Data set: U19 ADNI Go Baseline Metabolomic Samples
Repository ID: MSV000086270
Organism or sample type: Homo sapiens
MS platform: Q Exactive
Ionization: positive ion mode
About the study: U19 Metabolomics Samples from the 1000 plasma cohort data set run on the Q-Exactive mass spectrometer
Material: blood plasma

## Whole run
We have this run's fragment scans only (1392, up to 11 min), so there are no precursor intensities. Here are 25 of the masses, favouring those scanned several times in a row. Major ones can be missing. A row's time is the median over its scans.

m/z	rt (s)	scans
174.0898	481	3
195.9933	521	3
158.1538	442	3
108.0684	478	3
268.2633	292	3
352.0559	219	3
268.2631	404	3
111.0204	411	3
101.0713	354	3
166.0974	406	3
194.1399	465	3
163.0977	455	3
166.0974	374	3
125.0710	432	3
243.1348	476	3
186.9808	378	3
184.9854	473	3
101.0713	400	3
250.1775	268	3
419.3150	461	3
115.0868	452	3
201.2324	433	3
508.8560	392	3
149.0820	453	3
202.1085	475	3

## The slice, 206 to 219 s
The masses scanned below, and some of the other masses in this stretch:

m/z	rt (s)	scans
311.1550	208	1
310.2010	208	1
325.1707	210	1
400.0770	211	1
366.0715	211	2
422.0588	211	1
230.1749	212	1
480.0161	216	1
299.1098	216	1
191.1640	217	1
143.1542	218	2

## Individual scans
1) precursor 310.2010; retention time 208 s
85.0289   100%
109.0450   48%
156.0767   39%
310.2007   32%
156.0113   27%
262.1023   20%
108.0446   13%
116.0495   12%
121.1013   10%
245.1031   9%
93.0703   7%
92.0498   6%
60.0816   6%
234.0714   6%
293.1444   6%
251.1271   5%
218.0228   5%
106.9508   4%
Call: CAR 10:3, C17H27NO4, [M+H]+; acylcarnitine by its class-specific fragments. The chain is known only by its carbons and double bonds.
Assigned peaks:
  310.2007 = precursor
  251.1271 = C14H19O4+ (C3H9N lost)
  121.1013 = C9H13+
  116.0495 = C8H6N+
  108.0446 = C6H6NO+
  93.0703 = C7H9+
  92.0498 = C6H6N+
  85.0289 = C4H5O2+
  60.0816 = C3H10N+

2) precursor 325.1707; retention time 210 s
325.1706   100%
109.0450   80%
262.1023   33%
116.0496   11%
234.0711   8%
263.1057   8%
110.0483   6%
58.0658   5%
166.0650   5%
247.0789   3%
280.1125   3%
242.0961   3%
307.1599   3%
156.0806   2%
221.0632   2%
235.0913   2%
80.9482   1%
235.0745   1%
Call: Putatively Citalopram (C20H21FN2O, [M+H]+): CN(C)CCCC1(c2ccc(F)cc2)OCc2cc(C#N)ccc21. Belongs to Benzene and substituted derivatives.
Assigned peaks:
  325.1706 = precursor
  307.1599 = C20H20FN2+ (H2O lost)
  280.1125 = C18H15FNO+ (C2H7N lost)
  262.1023 = C18H13FN+
  235.0913 = C17H12F+ (C3H10N2O lost)
  166.0650 = C12H8N+
  156.0806 = C11H10N+
  116.0496 = C8H6N+
  109.0450 = C7H6F+ fluorobenzyl
  58.0658 = C3H8N+ dimethyliminium

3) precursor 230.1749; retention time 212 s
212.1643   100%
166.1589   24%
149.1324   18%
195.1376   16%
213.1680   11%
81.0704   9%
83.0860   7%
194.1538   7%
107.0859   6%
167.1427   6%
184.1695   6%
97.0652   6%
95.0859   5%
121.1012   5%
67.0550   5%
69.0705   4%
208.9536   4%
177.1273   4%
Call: Likely formula C12H23NO3 ([M+H]+, ion C12H24NO3+). Estimated probability 0.96. Class: Fatty Acyls.
Structure candidates for C12H23NO3 [M+H]+, most likely first:
  12-amino-12-oxododecanoic acid, NC(=O)CCCCCCCCCCC(=O)O (in silico) (0.21)
  other (0.79)
Assigned peaks:
  212.1643 = C12H22NO2+ (H2O lost)
  195.1376 = C12H19O2+ (H2O + NH3 lost)
  194.1538 = C12H20NO+ (2 H2O lost)
  184.1695 = C11H22NO+ (CH2O2 lost)
  177.1273 = C12H17O+ (2 H2O + NH3 lost)
  167.1427 = C11H19O+ (CH5NO2 lost)
  166.1589 = C11H20N+ (CH2O2 + H2O lost)
  149.1324 = C11H17+
  121.1012 = C9H13+
  107.0859 = C8H11+
  97.0652 = C6H9O+
  95.0859 = C7H11+
  83.0860 = C6H11+
  81.0704 = C6H9+
  69.0705 = C5H9+
  67.0550 = C5H7+

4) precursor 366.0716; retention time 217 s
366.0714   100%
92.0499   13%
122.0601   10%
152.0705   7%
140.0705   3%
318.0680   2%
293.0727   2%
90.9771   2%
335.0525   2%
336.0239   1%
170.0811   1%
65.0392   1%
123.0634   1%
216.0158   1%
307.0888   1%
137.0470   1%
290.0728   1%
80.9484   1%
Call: Ion formula C16H14F2N3O3S+; adduct and structure open. Estimated probability 1.00. Class: Benzimidazoles.
Assigned peaks:
  366.0714 = precursor
  318.0680 = C15H10F2N3O3+ (CH4S lost)
  307.0888 = C15H13F2N2O3+ (CHNS lost)
  293.0727 = C14H11F2N2O3+ (C2H3NS lost)
  290.0728 = C14H10F2N3O2+ (C2H4OS lost)
  152.0705 = C8H10NO2+
  140.0705 = C7H10NO2+
  122.0601 = C7H8NO+

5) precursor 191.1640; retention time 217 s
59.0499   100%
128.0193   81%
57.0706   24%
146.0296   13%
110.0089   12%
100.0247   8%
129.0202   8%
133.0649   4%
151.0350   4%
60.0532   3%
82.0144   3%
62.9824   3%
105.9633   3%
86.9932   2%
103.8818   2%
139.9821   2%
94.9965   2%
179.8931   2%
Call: Likely formula C10H22O3 ([M+H]+, ion C10H23O3+). Estimated probability 0.92. Class: Organooxygen compounds.
Structure candidates for C10H22O3 [M+H]+, most likely first:
  1-(1-butoxypropan-2-yloxy)propan-2-ol, CCCCOCC(C)OCC(C)O (0.27)
  2-(2-butoxypropoxy)propan-1-ol, CCCCOC(C)COC(C)CO (0.05)
  3-(3-butoxypropoxy)propan-1-ol, CCCCOCCCOCCCO (in silico) (0.03)
  1-(2-butoxypropoxy)propan-2-ol, CCCCOC(C)COCC(C)O (0.03)
  other (0.62)
Assigned peaks:
  59.0499 = C3H7O+
  57.0706 = C4H9+

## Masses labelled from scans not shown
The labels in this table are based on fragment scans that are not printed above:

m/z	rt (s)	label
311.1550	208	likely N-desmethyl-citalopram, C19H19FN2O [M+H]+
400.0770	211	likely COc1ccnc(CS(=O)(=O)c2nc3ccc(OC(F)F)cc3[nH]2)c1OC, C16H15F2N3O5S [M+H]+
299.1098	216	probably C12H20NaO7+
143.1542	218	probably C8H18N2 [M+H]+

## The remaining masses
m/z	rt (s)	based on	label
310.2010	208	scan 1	CAR 10:3, C17H27NO4 [M+H]+
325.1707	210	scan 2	putatively Citalopram, C20H21FN2O [M+H]+
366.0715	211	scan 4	C16H14F2N3O3S+
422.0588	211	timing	probably [M+Na]+ of the molecule that gives 400.0770 (C16H15F2N3O5S)
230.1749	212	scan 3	probably C12H23NO3 [M+H]+
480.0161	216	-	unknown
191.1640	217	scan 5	probably C10H22O3 [M+H]+

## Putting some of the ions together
- At 211 s, 2 masses probably come from one molecule, likely COc1ccnc(CS(=O)(=O)c2nc3ccc(OC(F)F)cc3[nH]2)c1OC (C16H15F2N3O5S): 400.0770 [M+H]+ and 422.0588 [M+Na]+.